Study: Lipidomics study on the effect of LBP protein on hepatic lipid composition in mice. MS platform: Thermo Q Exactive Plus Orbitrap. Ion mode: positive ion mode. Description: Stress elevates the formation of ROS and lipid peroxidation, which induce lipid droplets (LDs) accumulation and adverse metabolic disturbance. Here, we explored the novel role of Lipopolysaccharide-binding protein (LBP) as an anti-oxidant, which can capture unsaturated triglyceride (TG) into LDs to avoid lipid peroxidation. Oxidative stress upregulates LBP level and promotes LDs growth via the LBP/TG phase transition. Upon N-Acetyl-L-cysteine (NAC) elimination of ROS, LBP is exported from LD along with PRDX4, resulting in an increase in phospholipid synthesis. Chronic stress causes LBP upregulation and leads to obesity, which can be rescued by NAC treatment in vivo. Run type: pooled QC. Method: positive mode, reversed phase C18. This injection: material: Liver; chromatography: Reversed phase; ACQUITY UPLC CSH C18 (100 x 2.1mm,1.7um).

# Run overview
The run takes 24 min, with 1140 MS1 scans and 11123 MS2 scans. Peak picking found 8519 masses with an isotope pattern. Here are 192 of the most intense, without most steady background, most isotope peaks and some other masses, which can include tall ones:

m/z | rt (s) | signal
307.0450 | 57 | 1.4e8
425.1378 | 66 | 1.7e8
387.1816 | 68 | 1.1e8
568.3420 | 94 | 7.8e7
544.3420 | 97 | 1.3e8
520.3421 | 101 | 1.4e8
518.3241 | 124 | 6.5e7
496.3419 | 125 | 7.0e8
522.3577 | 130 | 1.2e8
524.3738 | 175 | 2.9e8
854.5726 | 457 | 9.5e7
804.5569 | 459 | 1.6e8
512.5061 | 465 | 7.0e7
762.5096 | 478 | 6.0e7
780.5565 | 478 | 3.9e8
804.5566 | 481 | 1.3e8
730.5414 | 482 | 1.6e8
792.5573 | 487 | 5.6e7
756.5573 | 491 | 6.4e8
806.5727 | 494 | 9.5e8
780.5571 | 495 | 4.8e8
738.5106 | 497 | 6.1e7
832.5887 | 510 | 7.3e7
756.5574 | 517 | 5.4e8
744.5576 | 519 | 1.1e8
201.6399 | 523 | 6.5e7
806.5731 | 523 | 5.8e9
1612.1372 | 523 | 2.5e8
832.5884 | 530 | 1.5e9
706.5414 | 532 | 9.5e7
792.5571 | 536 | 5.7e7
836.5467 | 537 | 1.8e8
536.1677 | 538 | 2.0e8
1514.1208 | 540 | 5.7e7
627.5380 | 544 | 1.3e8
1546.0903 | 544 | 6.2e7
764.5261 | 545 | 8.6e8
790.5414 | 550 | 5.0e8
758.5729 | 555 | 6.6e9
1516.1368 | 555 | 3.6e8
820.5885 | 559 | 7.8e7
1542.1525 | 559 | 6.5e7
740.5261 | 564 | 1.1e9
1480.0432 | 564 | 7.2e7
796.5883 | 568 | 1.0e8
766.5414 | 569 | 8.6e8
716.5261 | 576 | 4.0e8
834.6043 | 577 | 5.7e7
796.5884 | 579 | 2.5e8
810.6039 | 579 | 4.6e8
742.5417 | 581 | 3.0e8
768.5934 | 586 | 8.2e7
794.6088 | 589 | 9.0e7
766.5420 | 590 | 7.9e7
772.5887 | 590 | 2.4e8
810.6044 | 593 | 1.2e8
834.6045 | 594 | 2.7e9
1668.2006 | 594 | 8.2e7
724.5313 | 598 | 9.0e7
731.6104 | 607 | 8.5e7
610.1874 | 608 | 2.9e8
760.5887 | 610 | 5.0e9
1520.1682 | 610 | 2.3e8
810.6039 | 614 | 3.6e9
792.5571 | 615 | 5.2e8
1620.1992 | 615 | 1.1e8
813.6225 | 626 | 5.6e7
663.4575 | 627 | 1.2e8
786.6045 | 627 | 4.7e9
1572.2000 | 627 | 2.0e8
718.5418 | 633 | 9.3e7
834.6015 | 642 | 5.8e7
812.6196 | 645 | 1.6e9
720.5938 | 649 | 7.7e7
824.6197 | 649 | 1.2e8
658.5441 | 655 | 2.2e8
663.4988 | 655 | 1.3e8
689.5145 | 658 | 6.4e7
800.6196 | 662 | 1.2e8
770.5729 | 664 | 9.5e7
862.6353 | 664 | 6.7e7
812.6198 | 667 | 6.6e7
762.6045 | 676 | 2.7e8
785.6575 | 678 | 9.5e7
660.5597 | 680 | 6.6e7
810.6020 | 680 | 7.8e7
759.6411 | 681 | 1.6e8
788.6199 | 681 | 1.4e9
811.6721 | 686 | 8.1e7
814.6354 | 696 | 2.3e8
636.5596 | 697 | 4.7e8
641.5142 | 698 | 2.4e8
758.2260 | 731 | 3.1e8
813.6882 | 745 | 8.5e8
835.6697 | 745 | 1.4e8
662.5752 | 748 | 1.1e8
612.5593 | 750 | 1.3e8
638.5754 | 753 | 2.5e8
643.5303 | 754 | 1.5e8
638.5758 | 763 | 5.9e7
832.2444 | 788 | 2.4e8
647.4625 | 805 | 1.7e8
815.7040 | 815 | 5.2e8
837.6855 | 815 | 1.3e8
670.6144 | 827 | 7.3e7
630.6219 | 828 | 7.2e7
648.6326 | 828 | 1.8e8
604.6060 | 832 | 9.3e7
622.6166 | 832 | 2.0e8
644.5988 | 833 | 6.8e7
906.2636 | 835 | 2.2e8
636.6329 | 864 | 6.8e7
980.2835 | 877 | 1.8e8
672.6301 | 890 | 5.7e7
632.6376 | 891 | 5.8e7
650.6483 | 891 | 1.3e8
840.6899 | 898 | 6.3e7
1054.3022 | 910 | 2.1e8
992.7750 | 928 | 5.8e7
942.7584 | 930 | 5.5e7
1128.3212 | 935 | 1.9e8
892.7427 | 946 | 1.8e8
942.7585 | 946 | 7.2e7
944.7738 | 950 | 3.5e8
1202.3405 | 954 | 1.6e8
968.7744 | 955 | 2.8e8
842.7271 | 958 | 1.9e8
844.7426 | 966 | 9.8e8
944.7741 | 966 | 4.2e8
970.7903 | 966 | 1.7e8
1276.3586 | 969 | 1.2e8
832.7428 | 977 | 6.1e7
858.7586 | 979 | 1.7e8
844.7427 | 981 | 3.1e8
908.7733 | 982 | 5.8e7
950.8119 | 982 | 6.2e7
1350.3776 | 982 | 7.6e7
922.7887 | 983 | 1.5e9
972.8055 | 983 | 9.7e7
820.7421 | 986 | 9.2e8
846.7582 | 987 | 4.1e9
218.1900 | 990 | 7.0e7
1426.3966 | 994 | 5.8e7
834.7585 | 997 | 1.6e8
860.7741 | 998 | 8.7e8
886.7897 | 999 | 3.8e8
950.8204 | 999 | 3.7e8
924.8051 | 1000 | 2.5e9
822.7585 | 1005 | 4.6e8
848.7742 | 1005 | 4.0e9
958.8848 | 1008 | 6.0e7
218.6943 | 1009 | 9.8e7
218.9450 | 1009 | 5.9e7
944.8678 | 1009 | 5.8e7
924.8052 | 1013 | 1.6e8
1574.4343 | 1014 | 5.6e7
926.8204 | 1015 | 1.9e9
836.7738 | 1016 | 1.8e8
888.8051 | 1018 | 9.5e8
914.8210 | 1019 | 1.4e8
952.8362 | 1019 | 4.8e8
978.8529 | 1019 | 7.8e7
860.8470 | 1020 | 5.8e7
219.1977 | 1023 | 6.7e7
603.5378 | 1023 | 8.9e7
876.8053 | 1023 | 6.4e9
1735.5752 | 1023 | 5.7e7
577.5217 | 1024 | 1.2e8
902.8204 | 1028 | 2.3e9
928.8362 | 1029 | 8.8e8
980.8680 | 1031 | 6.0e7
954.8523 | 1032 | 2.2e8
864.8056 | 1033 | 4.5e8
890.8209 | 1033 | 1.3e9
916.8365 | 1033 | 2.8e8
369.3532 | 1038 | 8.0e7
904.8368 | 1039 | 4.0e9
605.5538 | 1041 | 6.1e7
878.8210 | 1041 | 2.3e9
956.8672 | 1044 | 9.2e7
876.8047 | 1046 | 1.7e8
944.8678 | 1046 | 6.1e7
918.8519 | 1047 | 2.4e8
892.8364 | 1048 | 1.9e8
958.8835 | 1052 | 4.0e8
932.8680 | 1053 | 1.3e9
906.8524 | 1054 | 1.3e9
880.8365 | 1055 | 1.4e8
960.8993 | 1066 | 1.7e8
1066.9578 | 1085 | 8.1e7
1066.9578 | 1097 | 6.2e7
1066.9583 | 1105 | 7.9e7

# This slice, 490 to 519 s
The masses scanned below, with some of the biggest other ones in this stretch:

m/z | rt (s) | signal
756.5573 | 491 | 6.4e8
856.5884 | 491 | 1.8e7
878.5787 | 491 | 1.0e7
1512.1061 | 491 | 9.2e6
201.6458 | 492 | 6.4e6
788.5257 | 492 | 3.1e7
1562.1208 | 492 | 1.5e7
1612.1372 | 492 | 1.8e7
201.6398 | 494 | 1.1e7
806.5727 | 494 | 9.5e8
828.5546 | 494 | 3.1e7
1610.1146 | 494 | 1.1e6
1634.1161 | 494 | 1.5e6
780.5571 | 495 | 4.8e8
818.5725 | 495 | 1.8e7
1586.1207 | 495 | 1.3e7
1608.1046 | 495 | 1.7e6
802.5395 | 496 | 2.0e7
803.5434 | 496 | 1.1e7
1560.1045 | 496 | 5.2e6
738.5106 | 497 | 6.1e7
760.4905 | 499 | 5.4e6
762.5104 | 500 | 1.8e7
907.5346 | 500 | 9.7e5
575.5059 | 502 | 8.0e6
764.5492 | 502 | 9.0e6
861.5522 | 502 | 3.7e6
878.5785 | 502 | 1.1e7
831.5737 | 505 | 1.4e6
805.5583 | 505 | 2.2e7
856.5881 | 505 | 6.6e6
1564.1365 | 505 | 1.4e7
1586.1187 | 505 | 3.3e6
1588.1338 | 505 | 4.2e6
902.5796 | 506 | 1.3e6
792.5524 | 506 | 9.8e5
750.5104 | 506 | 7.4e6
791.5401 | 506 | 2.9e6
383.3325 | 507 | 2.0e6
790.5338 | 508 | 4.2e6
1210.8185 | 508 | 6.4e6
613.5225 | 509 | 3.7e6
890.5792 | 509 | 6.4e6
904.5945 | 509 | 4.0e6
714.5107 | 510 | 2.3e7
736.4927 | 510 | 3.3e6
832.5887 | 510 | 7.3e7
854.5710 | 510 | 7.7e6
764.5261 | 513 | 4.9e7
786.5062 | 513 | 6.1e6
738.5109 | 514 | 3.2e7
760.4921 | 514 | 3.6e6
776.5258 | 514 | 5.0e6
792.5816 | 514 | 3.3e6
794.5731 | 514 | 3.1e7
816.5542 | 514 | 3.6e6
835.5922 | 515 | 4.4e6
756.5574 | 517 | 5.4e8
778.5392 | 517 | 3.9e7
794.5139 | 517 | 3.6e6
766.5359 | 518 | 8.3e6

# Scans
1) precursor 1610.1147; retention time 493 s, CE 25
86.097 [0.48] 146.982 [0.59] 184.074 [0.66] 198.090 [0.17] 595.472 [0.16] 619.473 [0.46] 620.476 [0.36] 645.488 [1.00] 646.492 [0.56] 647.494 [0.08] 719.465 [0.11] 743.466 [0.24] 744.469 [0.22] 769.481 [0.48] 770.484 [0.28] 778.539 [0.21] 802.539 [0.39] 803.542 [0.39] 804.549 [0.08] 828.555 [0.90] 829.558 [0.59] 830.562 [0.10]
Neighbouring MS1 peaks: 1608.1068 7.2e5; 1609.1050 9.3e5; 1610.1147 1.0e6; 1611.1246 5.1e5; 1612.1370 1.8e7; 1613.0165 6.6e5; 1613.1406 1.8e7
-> Best ion formula, uncertain: C90H160N2NaO16P2+. This ion alone may not settle the call. Much of the strong signal is not assigned to this ion.

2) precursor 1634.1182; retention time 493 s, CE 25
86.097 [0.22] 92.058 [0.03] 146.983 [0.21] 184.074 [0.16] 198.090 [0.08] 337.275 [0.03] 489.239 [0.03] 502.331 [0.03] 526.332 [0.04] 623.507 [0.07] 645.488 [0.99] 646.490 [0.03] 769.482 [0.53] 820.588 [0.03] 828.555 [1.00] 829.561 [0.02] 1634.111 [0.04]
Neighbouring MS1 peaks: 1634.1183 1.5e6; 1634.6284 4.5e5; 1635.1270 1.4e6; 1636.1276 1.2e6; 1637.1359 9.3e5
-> Best ion formula, uncertain: C92H160N2NaO16P2+. This ion alone may not settle the call. Much of the strong signal is not assigned to this ion.

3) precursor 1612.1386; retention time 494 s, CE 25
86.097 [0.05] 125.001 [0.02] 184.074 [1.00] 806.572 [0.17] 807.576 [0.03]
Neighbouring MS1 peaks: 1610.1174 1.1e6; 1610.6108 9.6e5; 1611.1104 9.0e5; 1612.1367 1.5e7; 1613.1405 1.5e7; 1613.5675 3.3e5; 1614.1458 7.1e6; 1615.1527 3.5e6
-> Likely the lipid PC 38:6 (C46H80NO8P, [2M+H]+). This ion alone may not settle the call.

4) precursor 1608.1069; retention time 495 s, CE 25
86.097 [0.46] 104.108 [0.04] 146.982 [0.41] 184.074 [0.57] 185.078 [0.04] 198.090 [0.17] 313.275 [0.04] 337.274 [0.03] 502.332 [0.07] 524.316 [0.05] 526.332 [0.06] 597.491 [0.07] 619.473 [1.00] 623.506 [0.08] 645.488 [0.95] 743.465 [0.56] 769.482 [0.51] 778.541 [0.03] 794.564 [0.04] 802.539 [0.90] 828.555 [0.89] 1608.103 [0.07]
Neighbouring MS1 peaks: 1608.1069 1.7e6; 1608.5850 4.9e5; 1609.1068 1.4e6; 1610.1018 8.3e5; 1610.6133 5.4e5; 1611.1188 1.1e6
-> Best ion formula, uncertain: C92H157N2O16P2+. This ion alone may not settle the call. Much of the strong signal is not assigned to this ion.

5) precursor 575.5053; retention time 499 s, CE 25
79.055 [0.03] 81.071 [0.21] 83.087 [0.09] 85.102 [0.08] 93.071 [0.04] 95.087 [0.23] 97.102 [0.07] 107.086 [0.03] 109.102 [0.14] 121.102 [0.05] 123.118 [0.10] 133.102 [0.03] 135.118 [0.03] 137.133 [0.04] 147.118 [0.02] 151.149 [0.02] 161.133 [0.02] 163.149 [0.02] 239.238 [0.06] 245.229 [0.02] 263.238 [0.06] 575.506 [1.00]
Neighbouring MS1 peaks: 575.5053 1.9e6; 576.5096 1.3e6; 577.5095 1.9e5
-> Candidate ion formulas, none certain: C37H67O4+, score 0.88. If right, neutral C37H66O4, [M+H]+. Under C37H67O4+: assigned ions: 123.118 C9H15+, 109.102 C8H13+, 95.087 C7H11+, 85.102 C6H13+, 83.087 C6H11+, 81.071 C6H9+.

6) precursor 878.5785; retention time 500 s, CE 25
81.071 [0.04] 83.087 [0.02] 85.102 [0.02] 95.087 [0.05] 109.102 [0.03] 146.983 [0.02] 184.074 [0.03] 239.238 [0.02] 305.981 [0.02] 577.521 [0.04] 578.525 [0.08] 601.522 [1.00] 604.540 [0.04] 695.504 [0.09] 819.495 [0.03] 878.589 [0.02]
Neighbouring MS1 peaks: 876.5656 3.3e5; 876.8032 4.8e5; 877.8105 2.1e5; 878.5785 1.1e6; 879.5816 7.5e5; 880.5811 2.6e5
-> Peaks explained: 695.504 C40H72O7P+, 601.522 C39H69O4+, 95.087 C7H11+. A weak lead: PI 36:3, C45H81O13P, [M+NH4]+.

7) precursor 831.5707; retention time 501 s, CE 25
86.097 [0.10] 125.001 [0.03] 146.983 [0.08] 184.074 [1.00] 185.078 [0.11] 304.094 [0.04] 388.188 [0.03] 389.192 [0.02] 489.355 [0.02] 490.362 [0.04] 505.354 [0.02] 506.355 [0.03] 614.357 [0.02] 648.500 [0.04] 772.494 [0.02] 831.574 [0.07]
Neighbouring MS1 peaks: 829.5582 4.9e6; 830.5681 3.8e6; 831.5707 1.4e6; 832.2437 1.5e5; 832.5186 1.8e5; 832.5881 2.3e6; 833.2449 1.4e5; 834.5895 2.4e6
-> Best ion formula, uncertain: C47H80N2O8P+. This ion alone may not settle the call.

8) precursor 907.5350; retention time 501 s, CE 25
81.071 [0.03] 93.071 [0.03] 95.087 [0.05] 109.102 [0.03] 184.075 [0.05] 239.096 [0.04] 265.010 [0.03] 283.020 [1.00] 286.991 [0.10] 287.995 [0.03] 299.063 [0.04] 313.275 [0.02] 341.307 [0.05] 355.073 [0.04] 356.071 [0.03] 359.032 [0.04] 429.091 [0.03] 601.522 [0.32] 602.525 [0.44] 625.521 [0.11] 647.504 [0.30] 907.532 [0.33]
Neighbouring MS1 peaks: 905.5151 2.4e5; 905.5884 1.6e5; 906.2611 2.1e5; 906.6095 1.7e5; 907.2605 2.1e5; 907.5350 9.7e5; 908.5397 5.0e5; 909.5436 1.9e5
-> Assigned ions: 647.504 C34H73NaO7P+, 341.307 C21H41O3+, 95.087 C7H11+. Best ion formula, uncertain: C47H81NaO13P+.

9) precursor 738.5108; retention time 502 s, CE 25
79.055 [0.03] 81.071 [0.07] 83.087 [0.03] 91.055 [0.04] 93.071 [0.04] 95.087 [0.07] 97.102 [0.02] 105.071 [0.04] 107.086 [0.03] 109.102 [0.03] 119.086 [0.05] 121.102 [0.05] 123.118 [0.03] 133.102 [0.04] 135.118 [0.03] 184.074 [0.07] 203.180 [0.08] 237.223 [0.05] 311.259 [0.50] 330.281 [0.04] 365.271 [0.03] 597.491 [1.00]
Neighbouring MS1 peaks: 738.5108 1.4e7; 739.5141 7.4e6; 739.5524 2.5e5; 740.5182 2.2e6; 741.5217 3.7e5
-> Peaks explained: 311.259 C19H35O3+, 203.180 C15H23+, 81.071 C6H9+. Ion formula C41H73NO8P+; adduct and structure open.

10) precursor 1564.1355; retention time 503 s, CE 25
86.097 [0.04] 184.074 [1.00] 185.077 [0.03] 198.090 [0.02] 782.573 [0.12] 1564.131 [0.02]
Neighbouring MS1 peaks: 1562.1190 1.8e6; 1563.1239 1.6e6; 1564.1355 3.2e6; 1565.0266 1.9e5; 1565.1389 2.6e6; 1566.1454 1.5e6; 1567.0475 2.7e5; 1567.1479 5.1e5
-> Likely the lipid PC 36:4 (C44H80NO8P, [2M+H]+). This ion alone may not settle the call.

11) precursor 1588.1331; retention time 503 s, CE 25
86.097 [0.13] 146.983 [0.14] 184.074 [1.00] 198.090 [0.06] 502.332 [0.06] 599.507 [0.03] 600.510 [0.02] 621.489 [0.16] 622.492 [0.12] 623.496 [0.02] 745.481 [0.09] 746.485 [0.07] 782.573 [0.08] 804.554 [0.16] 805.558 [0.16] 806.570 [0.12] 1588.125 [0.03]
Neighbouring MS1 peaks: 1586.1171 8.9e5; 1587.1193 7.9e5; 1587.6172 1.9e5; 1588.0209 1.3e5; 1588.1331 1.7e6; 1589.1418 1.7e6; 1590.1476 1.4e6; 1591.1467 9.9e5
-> Best ion formula, uncertain: C90H161N2O16P2+.

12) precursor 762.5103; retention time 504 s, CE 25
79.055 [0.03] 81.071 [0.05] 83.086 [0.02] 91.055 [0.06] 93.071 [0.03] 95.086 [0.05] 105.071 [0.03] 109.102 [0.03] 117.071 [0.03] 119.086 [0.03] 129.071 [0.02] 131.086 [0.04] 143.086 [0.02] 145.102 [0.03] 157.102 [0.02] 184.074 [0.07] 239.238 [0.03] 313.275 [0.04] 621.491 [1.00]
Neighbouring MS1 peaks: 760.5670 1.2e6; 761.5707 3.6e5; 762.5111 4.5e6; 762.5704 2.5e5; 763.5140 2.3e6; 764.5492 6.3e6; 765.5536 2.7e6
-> Losses from the precursor: C2H8NO4P to 621.491. Fragments: 184.074 C5H15NO4P+, 95.086 C7H11+, 91.055 C7H7+. Ion formula C43H73NO8P+; adduct and structure open.

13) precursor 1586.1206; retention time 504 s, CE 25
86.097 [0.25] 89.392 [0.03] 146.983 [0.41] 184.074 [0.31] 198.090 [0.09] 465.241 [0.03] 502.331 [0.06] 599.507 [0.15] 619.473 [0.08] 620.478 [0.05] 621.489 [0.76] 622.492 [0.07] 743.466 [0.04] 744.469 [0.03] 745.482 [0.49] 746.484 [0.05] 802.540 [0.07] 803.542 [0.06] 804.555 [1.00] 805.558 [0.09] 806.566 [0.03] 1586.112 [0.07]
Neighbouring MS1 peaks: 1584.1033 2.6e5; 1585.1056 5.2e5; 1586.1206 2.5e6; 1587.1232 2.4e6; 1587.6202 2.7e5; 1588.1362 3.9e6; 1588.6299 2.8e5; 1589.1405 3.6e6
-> Appears at about the same time as scan 10, and the two masses fit one molecule, C44H80NO8P, as [2M+H]+ there and [2M+Na]+ here. That would make the ion C88H160N2NaO16P2+.

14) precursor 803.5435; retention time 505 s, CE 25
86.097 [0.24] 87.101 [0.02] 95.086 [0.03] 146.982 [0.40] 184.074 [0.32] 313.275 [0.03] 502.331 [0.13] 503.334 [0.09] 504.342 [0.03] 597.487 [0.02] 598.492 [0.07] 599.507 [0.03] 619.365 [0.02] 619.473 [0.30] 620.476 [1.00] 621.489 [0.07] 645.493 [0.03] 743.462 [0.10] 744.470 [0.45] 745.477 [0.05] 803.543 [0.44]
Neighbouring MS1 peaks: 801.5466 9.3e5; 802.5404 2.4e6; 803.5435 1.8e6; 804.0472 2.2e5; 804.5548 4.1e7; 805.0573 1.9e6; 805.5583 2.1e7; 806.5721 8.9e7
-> [M+Na]+ of PC 36:5, C44H78NO8P. The selected precursor is its M+1 isotope peak.

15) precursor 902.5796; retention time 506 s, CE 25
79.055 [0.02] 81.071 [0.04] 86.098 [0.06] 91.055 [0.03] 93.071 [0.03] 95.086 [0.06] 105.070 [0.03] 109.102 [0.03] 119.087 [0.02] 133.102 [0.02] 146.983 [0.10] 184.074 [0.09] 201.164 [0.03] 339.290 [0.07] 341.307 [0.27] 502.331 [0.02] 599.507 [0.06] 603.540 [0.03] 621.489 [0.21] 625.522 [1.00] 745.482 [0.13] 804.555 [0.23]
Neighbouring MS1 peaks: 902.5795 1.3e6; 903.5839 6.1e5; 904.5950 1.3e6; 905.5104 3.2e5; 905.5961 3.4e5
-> Fragment formulas: 621.489 C34H70O7P+, 341.307 C21H41O3+. Ion C47H85NO13P+, likely [M+NH4]+ of C47H81O13P; structure open.

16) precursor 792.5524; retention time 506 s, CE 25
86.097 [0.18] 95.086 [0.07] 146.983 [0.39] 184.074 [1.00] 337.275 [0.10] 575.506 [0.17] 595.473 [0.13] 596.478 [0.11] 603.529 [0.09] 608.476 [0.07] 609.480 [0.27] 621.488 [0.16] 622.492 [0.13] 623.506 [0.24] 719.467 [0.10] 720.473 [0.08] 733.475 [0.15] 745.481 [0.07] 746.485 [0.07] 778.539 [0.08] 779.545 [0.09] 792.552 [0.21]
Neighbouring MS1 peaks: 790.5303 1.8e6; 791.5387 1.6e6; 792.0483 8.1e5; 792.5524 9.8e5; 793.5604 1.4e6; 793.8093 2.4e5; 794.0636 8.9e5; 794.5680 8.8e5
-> Low-mass fragments fit 95.086 C7H11+, 86.097 C5H12N+.

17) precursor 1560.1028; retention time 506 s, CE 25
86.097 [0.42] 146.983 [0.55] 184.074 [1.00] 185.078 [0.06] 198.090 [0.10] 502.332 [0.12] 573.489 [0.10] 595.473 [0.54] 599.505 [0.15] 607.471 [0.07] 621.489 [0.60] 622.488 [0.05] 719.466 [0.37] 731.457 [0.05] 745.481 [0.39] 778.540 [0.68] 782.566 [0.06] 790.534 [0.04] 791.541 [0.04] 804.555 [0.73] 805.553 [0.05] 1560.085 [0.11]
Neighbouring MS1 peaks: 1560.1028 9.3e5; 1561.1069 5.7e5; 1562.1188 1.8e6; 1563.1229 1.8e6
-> Best ion formula, uncertain: C88H157N2O16P2+. This ion alone may not settle the call. Much of the strong signal is not assigned to this ion.

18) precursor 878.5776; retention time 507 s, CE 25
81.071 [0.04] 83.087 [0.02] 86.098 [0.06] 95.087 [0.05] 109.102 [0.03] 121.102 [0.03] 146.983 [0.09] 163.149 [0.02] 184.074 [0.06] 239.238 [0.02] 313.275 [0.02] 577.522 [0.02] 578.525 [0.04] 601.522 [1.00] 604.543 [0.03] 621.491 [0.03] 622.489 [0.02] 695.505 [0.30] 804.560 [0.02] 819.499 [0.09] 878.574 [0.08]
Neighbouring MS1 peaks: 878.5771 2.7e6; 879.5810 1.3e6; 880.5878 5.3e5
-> Fragments: 695.505 C40H72O7P+, 601.522 C39H69O4+, 184.074 C5H15NO4P+, 95.087 C7H11+. A weak lead: PI 36:3, C45H81O13P, [M+NH4]+.

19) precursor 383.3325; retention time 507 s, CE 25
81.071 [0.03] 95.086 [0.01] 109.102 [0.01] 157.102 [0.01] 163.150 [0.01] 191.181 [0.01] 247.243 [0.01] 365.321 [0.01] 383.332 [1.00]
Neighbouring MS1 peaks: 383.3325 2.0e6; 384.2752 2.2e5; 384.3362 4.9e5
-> [M+H]+ of C27H42O; best candidate, uncertain: 3,5-cholestadien-7-one, CC(C)CCCC(C)C1CCC2C3C(=O)C=C4C=CCCC4(C)C3CCC12C. Likely class: Steroids and steroid derivatives.
Chance of each structure:
3,5-cholestadien-7-one, CC(C)CCCC(C)C1CCC2C3C(=O)C=C4C=CCCC4(C)C3CCC12C as [M+H]+ (51%)
CC(C)CCCC(C)C1CCC2C3=CC=C4CC(=O)CCC4(C)C3CCC21C as [M+H]+ (13%)
7-Oxocholesterol, CC(C)CCCC(C)C1CCC2C3C(=O)C=C4CC(O)CCC4(C)C3CCC12C as [M+H-H2O]+ (4%)
CC(C)CCCC(C)C1CCC2C3C(C=O)=C4C=CCCC4(C)C3CCC12C as [M+H]+ (4%)
something else (28%)

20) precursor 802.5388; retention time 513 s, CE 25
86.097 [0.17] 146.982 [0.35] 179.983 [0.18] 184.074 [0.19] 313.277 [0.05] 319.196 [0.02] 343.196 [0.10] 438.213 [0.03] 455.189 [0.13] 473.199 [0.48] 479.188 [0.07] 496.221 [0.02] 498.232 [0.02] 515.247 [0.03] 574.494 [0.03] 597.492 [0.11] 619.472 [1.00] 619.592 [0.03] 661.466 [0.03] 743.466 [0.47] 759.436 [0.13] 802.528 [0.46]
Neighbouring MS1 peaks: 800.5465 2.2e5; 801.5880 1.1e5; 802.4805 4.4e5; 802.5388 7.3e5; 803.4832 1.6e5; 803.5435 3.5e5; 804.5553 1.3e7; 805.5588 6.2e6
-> Losses from the precursor: C3H9N to 743.466. Peaks explained: 743.466 C41H69NaO8P+, 146.982 C2H5NaO4P+. Ion C44H78NNaO8P+, likely [M+Na]+ of C44H78NO8P; structure open. Likely class: Glycerophospholipids.

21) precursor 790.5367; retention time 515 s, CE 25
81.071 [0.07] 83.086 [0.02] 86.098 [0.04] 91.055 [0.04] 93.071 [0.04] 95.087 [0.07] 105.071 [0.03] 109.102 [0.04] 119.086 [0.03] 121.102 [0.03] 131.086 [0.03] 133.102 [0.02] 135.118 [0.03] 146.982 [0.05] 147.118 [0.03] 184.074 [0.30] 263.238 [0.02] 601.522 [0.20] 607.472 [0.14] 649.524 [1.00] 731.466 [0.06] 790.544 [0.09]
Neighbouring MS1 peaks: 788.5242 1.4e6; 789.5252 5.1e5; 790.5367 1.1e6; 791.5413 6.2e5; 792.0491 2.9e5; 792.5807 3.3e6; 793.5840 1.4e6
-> Low-mass fragments fit 95.087 C7H11+, 81.071 C6H9+.

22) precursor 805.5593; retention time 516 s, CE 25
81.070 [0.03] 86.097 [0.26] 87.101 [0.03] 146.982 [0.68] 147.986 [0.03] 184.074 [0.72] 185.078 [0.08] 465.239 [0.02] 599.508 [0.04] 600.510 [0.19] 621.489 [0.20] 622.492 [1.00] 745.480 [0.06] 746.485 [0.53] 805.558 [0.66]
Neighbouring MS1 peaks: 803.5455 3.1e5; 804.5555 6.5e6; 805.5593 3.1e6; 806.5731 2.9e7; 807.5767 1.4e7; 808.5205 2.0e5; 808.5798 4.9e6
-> Likely the lipid PC 38:7 (C46H78NO8P, [M+H]+). The selected precursor is its M+1 isotope peak.

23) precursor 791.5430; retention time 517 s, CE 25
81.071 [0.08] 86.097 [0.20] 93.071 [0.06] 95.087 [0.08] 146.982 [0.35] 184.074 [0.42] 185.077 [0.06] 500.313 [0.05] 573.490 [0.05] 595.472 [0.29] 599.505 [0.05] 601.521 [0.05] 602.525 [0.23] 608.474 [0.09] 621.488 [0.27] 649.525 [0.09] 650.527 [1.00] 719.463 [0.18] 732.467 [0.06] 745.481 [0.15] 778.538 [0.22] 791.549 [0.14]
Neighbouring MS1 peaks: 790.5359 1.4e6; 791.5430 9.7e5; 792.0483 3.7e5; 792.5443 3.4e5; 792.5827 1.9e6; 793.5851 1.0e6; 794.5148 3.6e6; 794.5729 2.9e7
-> Losses from the precursor: C2H8NO4P to 650.527. Best ion formula, uncertain: C45H77NO8P+. Likely class: Glycerophospholipids. The selected precursor is its M+1 isotope peak.

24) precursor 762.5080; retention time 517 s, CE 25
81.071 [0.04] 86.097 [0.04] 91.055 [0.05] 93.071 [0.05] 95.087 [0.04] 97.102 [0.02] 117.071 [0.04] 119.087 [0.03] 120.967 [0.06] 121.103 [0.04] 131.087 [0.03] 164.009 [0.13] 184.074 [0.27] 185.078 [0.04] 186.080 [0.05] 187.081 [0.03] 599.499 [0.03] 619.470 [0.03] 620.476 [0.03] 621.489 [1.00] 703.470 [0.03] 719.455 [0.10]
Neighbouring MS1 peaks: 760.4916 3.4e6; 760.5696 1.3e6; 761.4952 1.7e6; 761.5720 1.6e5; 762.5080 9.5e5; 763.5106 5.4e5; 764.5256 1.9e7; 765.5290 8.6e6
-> Losses from the precursor: C2H8NO4P to 621.489. Fragments: 184.074 C5H15NO4P+, 93.071 C7H9+, 91.055 C7H7+, 86.097 C5H12N+. Ion formula C43H73NO8P+; adduct and structure open.

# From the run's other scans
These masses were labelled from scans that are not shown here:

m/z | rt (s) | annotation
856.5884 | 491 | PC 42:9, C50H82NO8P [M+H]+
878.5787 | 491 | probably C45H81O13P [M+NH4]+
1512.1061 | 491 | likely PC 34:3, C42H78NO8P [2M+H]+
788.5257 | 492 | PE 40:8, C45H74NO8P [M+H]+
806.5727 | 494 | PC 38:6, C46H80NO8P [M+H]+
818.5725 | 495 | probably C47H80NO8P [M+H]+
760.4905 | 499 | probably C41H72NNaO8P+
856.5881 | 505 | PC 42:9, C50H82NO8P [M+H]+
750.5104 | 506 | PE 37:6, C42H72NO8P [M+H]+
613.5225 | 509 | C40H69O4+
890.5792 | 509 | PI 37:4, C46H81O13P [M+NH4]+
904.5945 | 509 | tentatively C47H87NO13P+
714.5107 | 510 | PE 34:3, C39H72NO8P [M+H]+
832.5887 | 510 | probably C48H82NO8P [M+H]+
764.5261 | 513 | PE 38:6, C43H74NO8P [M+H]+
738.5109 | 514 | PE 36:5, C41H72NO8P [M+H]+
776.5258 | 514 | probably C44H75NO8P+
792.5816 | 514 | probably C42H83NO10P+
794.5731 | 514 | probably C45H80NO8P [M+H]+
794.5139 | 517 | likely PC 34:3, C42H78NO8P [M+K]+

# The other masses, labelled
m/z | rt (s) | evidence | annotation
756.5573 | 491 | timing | probably [M+H]+ of the molecule that gives 1512.1061 (likely PC 34:3)
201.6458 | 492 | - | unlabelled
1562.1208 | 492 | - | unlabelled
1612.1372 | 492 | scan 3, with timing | probably [2M+H]+ of the molecule that gives 806.5727 (PC 38:6)
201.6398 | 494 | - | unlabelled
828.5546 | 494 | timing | probably [M+Na]+ of the molecule that gives 806.5727 (PC 38:6)
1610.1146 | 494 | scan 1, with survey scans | probably an isotope peak of 1608.1046, and not the ion that its scan alone suggests
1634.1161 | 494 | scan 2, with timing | probably [2M+Na]+ of the molecule that gives 806.5727 (PC 38:6)
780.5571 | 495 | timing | probably [M+H]+ of the molecule that gives 802.5395 (C44H78NO8P)
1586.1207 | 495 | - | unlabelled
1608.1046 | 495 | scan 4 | tentatively C92H157N2O16P2+ (the spectrum may be mixed)
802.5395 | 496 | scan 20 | probably C44H78NO8P [M+Na]+
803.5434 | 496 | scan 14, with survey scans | probably an isotope peak of 802.5395
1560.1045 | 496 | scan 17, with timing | probably [2M+H]+ of the molecule that gives 802.5395 (C44H78NO8P)
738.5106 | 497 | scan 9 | probably C41H73NO8P+
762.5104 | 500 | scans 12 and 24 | probably C43H73NO8P+
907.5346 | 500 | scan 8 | tentatively C47H81NaO13P+
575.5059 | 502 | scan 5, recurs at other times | unlabelled (perhaps background, or a peak's tail)
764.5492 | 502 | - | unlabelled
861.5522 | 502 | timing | probably [M+H]+ of the molecule that gives 878.5785 (tentatively PI 36:3)
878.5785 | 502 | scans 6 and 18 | tentatively PI 36:3, C45H81O13P [M+NH4]+
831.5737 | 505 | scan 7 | tentatively C47H80N2O8P+
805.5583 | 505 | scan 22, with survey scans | probably an isotope peak of 804.5548
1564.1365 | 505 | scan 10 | likely PC 36:4, C44H80NO8P [2M+H]+
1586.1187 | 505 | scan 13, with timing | probably [2M+Na]+ of the molecule that gives 1564.1365 (likely PC 36:4)
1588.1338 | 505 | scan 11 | tentatively C90H161N2O16P2+
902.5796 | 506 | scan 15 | probably C47H81O13P [M+NH4]+
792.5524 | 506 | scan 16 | unlabelled
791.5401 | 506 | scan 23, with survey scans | probably an isotope peak of 790.5338
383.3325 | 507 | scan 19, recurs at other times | tentatively 3,5-cholestadien-7-one, C27H42O [M+H]+ (perhaps background, or a peak's tail)
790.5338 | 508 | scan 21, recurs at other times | unlabelled (perhaps background, or a peak's tail)
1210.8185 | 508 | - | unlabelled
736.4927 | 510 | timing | probably [M+Na]+ of the molecule that gives 714.5107 (PE 34:3)
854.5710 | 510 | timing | probably [M+Na]+ of the molecule that gives 832.5887 (C48H82NO8P)
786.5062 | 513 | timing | probably [M+Na]+ of the molecule that gives 764.5261 (PE 38:6)
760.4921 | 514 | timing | probably [M+Na]+ of the molecule that gives 738.5109 (PE 36:5)
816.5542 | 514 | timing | probably [M+Na]+ of the molecule that gives 794.5731 (C45H80NO8P)
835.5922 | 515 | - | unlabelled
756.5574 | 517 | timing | probably [M+H]+ of the molecule that gives 794.5139 (likely PC 34:3)
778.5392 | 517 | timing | probably [M+Na]+ of the molecule that gives 794.5139 (likely PC 34:3)
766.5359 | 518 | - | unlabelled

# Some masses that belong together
- At 491 s, 2 masses probably come from one molecule, likely PC 34:3 (C42H78NO8P): 1512.1061 [2M+H]+ and 756.5573 [M+H]+.
- At 494 s, 4 masses probably come from one molecule, PC 38:6 (C46H80NO8P): 806.5727 [M+H]+, 828.5546 [M+Na]+, 1612.1372 [2M+H]+ and 1634.1161 [2M+Na]+.
- At 496 s, 3 masses probably come from one molecule, C44H78NO8P: 802.5395 [M+Na]+, 780.5571 [M+H]+ and 1560.1045 [2M+H]+.
- At 502 s, 2 masses probably come from one molecule, tentatively PI 36:3 (C45H81O13P): 878.5785 [M+NH4]+ and 861.5522 [M+H]+.
- At 505 s, 2 masses probably come from one molecule, likely PC 36:4 (C44H80NO8P): 1564.1365 [2M+H]+ and 1586.1187 [2M+Na]+.
- At 510 s, 2 masses probably come from one molecule, PE 34:3 (C39H72NO8P): 714.5107 [M+H]+ and 736.4927 [M+Na]+.
- At 510 s, 2 masses probably come from one molecule, C48H82NO8P: 832.5887 [M+H]+ and 854.5710 [M+Na]+.
- At 513 s, 2 masses probably come from one molecule, PE 38:6 (C43H74NO8P): 764.5261 [M+H]+ and 786.5062 [M+Na]+.
- At 514 s, 2 masses probably come from one molecule, PE 36:5 (C41H72NO8P): 738.5109 [M+H]+ and 760.4921 [M+Na]+.
- At 514 s, 2 masses probably come from one molecule, C45H80NO8P: 794.5731 [M+H]+ and 816.5542 [M+Na]+.
- At 517 s, 3 masses probably come from one molecule, likely PC 34:3 (C42H78NO8P): 794.5139 [M+K]+, 756.5574 [M+H]+ and 778.5392 [M+Na]+.